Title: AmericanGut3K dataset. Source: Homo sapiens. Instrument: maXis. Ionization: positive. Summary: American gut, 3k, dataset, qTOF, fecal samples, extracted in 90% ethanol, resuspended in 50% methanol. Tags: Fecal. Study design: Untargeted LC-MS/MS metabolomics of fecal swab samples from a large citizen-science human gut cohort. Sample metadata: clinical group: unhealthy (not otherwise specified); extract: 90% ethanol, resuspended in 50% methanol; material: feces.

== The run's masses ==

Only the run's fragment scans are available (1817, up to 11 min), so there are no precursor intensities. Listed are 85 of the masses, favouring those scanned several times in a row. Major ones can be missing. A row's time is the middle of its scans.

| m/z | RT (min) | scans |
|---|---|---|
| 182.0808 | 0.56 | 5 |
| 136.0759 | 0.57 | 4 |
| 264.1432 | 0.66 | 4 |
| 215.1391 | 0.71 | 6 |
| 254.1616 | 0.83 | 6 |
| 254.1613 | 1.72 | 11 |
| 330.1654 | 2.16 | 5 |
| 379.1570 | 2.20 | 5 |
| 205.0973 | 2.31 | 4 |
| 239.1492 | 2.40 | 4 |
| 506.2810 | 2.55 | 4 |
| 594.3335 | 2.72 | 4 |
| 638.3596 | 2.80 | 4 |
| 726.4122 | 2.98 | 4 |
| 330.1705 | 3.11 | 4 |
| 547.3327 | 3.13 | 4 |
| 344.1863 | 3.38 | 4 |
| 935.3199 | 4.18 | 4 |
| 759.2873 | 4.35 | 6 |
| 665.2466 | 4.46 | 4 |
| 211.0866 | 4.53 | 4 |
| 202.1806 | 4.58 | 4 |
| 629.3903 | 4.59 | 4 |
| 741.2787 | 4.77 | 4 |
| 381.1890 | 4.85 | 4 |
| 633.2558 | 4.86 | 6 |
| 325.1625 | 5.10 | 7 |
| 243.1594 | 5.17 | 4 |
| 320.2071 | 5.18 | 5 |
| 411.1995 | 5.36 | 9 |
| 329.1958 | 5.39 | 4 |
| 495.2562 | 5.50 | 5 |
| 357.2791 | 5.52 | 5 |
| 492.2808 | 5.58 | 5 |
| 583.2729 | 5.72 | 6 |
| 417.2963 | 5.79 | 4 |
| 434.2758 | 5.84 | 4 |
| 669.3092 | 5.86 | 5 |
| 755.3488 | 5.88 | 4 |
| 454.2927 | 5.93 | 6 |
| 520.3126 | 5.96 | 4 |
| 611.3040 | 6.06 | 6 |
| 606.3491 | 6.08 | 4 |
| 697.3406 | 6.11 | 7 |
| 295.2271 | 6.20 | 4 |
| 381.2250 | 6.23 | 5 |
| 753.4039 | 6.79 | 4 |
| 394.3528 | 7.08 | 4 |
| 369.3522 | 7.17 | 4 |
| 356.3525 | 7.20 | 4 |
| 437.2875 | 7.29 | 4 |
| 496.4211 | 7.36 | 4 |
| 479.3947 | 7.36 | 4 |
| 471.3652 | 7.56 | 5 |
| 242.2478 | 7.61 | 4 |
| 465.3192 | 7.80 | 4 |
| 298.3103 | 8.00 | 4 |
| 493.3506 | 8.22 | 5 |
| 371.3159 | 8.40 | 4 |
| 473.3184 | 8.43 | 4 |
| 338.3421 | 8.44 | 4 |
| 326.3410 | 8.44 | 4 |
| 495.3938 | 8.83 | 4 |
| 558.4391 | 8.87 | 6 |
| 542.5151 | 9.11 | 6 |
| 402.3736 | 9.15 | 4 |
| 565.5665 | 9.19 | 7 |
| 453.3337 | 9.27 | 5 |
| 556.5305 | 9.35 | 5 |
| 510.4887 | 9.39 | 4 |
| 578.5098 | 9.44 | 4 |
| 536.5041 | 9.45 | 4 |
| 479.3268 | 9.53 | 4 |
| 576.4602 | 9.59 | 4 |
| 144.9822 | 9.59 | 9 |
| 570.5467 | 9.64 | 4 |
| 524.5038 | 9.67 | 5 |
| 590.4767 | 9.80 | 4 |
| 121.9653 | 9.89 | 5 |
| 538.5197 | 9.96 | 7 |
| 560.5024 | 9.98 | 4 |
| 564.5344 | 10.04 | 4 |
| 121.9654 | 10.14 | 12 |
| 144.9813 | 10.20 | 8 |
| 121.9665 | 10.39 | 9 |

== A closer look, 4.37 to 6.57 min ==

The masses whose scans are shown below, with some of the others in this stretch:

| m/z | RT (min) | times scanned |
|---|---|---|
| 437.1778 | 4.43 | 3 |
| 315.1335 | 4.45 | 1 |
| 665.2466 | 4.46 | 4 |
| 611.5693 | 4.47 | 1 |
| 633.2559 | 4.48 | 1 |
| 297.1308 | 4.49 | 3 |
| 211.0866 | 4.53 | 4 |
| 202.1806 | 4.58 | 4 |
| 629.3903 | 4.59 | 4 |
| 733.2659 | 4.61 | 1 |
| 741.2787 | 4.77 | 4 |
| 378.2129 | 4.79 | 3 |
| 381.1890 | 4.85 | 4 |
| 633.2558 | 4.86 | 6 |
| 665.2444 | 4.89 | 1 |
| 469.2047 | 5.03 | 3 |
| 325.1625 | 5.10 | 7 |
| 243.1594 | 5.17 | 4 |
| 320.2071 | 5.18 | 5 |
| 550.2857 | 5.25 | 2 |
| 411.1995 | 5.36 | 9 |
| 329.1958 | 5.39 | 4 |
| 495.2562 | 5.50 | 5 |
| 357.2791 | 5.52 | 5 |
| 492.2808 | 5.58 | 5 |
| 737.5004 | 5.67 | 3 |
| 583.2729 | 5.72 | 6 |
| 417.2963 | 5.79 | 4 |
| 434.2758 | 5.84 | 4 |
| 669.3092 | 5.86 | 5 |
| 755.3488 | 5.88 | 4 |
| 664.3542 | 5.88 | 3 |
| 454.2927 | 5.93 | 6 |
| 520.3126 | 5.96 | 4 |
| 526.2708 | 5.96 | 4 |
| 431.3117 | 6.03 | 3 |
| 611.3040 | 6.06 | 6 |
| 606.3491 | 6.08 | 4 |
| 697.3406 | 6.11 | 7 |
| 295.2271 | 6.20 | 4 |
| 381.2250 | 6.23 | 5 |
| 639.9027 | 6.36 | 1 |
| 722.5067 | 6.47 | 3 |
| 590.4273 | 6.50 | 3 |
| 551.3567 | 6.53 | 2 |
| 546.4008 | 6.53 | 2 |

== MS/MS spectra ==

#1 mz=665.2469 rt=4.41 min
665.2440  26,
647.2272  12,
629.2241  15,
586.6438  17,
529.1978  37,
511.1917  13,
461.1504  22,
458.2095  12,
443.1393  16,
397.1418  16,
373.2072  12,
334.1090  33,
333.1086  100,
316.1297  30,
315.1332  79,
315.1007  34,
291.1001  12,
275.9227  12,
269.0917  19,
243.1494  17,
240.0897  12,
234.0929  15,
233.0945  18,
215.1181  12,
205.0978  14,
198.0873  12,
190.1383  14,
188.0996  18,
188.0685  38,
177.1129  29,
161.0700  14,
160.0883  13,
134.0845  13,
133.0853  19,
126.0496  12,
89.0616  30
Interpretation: Neutral losses: 2 H2O to 629.2241.

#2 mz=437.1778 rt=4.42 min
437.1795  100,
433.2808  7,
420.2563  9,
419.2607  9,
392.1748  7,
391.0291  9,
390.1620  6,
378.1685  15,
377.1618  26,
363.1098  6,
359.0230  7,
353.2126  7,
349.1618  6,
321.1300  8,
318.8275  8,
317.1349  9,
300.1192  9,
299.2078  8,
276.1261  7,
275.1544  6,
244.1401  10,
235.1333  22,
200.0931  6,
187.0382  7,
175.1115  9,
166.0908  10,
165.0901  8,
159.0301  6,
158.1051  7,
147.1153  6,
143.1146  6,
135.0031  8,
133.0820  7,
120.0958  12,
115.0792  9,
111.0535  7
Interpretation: Ion formula probably C20H30NaO9+. A better scan would help confirm this.

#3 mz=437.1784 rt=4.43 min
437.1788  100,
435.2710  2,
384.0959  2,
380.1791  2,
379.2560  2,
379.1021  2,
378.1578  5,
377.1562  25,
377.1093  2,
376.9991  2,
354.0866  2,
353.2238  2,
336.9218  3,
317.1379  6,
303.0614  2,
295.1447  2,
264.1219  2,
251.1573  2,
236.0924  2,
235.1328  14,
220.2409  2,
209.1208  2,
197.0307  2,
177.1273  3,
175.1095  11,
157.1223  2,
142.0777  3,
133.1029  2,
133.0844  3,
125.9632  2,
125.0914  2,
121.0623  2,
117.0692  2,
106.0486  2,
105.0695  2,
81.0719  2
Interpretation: Ion formula probably C20H30NaO9+.
Assigned peaks: 437.1788 precursor | 377.1562 C18H26NaO7+ (C2H4O2 lost) | 317.1379 C18H21O5+ | 235.1328 C14H19O3+ | 177.1273 C12H17O+ | 175.1095 C10H16NaO+ | 157.1223 C9H17O2+ | 142.0777 C11H10+• | 121.0623 C6H10NaO+ | 117.0692 C9H9+ | 105.0695 C8H9+

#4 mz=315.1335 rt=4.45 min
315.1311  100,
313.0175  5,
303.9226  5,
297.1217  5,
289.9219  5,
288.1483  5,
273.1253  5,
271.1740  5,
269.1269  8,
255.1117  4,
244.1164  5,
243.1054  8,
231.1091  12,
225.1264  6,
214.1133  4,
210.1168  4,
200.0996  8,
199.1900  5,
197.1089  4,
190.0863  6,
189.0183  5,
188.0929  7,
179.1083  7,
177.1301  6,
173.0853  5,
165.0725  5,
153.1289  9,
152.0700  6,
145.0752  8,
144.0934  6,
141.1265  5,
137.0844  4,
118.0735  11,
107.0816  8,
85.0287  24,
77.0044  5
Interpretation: Neutral losses: H2O to 297.1217, CH2O2 to 269.1269, C2H4O2 to 255.1117. By mass alone: 107.0816 C3H11N2O2+, 85.0287 C4H5O2+.

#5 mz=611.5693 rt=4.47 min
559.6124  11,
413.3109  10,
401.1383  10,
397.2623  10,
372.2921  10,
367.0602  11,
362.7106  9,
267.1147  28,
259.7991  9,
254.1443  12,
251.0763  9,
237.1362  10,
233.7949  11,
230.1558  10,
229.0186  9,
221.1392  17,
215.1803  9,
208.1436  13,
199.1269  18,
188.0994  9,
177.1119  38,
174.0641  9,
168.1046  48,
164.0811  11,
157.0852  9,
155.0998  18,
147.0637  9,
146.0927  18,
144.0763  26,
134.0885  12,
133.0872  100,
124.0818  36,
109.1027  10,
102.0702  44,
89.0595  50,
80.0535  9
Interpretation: By mass alone: 146.0927 C5H12N3O2+, 144.0763 C5H10N3O2+, 89.0595 C4H9O2+.

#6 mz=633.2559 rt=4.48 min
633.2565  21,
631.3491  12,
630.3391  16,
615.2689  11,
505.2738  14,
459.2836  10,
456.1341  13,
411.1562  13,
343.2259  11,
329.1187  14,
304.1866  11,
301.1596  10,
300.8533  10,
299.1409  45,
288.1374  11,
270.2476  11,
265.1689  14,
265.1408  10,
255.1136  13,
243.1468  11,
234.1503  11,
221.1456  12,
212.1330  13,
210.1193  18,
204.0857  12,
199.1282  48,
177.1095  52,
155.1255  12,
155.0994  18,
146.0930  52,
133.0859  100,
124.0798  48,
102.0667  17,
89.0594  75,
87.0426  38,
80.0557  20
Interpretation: By mass alone: 89.0594 C4H9O2+.

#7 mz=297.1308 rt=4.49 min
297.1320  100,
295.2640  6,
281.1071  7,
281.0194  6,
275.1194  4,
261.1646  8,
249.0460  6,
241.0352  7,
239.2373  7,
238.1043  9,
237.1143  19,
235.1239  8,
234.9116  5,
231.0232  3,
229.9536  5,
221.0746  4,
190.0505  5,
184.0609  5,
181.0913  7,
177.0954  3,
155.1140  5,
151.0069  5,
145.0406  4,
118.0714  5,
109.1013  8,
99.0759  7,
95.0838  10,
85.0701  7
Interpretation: Ion formula C13H22NaO6+; adduct and structure open. A better scan would help confirm this.

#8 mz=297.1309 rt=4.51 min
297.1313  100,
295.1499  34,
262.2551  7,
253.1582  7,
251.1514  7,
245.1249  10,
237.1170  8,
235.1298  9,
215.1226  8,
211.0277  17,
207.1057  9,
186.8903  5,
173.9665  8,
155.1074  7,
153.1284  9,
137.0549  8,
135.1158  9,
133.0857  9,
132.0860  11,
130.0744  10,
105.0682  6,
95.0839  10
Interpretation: Ion formula C13H22NaO6+; adduct and structure open. A better scan would help confirm this.

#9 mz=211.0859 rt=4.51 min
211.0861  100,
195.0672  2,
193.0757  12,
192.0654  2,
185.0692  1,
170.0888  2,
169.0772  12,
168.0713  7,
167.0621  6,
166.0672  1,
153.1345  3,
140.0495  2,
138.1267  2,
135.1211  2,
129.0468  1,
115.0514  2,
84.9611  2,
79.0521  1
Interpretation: Ion formula probably C13H11N2O+. This spectrum alone may not be enough to confirm it.

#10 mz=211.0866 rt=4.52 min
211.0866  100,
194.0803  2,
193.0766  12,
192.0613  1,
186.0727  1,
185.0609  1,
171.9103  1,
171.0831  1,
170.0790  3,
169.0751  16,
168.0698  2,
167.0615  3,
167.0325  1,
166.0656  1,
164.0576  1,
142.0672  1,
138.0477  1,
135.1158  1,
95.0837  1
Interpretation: Ion formula probably C13H11N2O+. This spectrum alone may not be enough to confirm it.
Structure candidates for C13H10N2O [M+H]+, most likely first: 1-acetyl beta carboline, CC(=O)c1nccc2c1[nH]c1ccccc12 (0.18) | other (0.82)
Assigned peaks: 211.0866 precursor | 193.0766 C13H9N2+ (H2O lost) | 169.0751 C11H9N2+ (C2H2O lost)

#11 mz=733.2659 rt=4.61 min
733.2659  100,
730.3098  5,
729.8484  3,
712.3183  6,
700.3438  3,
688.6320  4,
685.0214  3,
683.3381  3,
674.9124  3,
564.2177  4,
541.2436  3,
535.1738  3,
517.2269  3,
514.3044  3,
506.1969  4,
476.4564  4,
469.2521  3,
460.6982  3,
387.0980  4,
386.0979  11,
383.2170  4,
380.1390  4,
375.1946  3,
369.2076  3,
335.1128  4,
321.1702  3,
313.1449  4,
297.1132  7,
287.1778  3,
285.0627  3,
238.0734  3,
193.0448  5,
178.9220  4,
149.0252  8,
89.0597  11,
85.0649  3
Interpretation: Ion formula probably C34H46NaO16+. A better scan would help confirm this.

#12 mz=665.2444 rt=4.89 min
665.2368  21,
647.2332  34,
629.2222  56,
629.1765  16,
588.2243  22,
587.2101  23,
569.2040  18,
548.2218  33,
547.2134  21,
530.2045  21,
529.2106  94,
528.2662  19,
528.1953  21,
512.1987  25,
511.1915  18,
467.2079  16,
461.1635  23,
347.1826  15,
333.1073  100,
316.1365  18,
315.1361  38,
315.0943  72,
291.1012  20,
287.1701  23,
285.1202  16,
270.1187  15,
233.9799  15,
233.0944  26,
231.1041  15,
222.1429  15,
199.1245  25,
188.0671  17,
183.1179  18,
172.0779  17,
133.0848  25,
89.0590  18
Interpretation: Neutral losses: H2O to 647.2332, 2 H2O to 629.2222.

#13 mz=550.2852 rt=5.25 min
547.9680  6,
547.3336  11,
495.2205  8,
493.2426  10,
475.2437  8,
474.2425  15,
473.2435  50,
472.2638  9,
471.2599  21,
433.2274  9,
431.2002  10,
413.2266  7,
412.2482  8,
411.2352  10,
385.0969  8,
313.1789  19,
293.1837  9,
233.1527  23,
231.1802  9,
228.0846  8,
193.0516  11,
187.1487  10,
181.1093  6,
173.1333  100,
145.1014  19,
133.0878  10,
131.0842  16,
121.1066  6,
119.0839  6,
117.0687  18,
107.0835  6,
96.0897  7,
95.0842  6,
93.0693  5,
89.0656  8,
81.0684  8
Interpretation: Ion formula probably C25H44NO12+. A better scan would help confirm this.
Assigned peaks: 471.2599 C24H39O9+ (CH5NO3 lost) | 433.2274 C17H37O12+ (C8H7N lost) | 233.1527 C15H21O2+ | 193.0516 C13H7NO+• | 187.1487 C14H19+ | 173.1333 C13H17+ | 145.1014 C11H13+ | 93.0693 C7H9+

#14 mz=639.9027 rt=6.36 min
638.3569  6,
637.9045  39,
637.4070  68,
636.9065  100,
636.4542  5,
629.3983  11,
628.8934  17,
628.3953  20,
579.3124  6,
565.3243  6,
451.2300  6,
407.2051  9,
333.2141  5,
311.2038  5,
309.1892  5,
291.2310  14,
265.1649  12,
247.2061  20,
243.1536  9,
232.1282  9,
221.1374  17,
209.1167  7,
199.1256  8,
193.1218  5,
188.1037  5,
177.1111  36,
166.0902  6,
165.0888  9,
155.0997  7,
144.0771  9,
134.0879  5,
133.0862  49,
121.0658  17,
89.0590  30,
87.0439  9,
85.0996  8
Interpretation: By mass alone: 144.0771 C5H10N3O2+, 87.0439 C4H7O2+.

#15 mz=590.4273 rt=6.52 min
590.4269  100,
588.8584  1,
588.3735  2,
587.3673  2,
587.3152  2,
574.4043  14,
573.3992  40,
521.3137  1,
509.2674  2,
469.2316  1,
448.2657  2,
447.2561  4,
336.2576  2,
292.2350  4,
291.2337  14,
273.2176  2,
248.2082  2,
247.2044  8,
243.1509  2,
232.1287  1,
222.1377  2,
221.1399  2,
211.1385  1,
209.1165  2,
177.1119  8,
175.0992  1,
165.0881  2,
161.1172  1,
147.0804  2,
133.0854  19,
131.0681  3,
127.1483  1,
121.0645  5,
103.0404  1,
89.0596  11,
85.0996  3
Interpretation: Ion C31H60NO9+, likely [M+NH4]+ of C31H56O9; structure open.
Structure candidates for C31H56O9 [M+NH4]+, most likely first: CCCCCCC(C)(C)c1ccc(OCCOCCOCCOCCOCCOCCOCCOCCO)cc1 (0.19) | CCCCCCCCCc1ccc(OCCOCCOCCOCCOCCOCCOCCOCCO)cc1 (0.18) | other (0.63)
Assigned peaks: 590.4269 precursor | 573.3992 C31H57O9+ (NH3 lost) | 209.1165 C12H17O3+ | 147.0804 C10H11O+ | 121.0645 C8H9O+

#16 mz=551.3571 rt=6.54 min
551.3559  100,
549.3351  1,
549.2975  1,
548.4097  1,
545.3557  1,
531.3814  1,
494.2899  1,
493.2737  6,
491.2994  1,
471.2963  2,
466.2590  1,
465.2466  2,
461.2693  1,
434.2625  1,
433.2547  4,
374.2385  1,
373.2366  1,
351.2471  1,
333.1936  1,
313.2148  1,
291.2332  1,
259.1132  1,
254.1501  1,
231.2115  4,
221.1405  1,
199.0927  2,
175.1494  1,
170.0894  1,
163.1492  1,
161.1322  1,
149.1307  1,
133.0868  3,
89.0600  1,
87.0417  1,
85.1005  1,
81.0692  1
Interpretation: Ion formula probably C29H52NaO8+. This ion alone may not settle the call.

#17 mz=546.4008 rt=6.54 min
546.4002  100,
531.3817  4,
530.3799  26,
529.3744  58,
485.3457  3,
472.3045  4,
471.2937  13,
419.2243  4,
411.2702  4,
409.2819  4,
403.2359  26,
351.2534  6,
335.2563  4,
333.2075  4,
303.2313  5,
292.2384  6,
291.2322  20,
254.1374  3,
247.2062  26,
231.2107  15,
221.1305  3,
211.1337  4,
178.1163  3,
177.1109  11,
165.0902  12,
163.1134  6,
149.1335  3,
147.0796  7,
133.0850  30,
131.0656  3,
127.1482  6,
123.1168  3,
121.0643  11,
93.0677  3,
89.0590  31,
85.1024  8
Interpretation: Ion C29H56NO8+, likely [M+NH4]+ of C29H52O8; structure open.
Structure candidates for C29H52O8 [M+NH4]+, most likely first: CCCCCCC(C)(C)c1ccc(OCCOCCOCCOCCOCCOCCOCCO)cc1 (0.21) | CCCCCCCCCc1ccc(OCCOCCOCCOCCOCCOCCOCCO)cc1 (0.12) | other (0.67)
Assigned peaks: 546.4002 precursor | 529.3744 C29H53O8+ (NH3 lost) | 485.3457 C27H49O7+ (C2H7NO lost) | 291.2322 C19H31O2+ | 247.2062 C17H27O+ | 231.2107 C17H27+ | 211.1337 C12H19O3+ | 165.0902 C10H13O2+ | 147.0796 C10H11O+ | 127.1482 C9H19+ | 123.1168 C9H15+ | 121.0643 C8H9O+

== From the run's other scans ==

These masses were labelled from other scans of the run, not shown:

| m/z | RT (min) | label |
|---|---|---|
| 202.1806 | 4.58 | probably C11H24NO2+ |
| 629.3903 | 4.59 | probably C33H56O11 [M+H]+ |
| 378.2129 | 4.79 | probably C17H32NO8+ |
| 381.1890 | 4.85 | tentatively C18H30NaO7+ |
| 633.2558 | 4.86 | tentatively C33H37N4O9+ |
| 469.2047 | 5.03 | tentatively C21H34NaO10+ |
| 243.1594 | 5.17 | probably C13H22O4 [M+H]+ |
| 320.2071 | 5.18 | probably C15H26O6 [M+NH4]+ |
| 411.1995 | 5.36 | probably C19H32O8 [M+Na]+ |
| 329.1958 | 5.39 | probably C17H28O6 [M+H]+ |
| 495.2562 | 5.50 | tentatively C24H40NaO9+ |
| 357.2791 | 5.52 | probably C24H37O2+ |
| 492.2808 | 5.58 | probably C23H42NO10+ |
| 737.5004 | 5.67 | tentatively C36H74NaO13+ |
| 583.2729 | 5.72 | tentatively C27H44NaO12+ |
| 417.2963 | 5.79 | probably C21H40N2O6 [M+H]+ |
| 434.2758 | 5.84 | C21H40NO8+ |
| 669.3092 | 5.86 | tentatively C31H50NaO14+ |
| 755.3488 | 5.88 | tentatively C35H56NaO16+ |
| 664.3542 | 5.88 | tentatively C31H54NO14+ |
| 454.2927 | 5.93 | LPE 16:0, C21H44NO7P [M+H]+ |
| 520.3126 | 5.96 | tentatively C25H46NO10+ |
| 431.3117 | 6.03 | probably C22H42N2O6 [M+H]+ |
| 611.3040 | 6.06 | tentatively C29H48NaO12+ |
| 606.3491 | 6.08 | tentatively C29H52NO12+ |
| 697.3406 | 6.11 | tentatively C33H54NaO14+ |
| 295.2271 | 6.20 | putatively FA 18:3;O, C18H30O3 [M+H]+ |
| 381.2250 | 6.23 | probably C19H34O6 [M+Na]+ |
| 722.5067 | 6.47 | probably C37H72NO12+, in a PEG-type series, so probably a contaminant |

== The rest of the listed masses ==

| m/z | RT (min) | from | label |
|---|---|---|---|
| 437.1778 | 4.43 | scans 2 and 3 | tentatively C20H30NaO9+ |
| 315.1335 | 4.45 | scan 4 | not assigned |
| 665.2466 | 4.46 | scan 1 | not assigned |
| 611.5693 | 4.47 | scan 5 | not assigned |
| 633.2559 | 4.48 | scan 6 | not assigned |
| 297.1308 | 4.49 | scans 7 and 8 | probably C13H22NaO6+ |
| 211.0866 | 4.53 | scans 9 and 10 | tentatively C13H11N2O+ |
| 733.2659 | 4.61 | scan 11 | tentatively C34H46NaO16+, in a PEG-type series, so probably a contaminant |
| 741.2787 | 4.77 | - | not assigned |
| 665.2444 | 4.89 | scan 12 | not assigned |
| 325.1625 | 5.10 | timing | probably [M+Na]+ of the molecule that gives 320.2071 (C15H26O6) |
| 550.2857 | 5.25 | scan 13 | tentatively C25H44NO12+ |
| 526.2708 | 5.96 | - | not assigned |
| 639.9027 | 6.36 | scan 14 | not assigned |
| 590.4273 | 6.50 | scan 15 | probably C31H56O9 [M+NH4]+, in a PEG-type series, so probably a contaminant |
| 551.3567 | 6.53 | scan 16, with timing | probably [M+Na]+ of the molecule that gives 546.4008 (C29H52O8), in a PEG-type series, so probably a contaminant |
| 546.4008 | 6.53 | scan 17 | probably C29H52O8 [M+NH4]+, in a PEG-type series, so probably a contaminant |

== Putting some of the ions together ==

- At 5.18 min, 2 masses probably come from one molecule, C15H26O6: 320.2071 [M+NH4]+ and 325.1625 [M+Na]+.
- At 6.53 min, 2 masses probably come from one molecule, C29H52O8, in a PEG-type series, so probably a contaminant: 546.4008 [M+NH4]+ and 551.3567 [M+Na]+.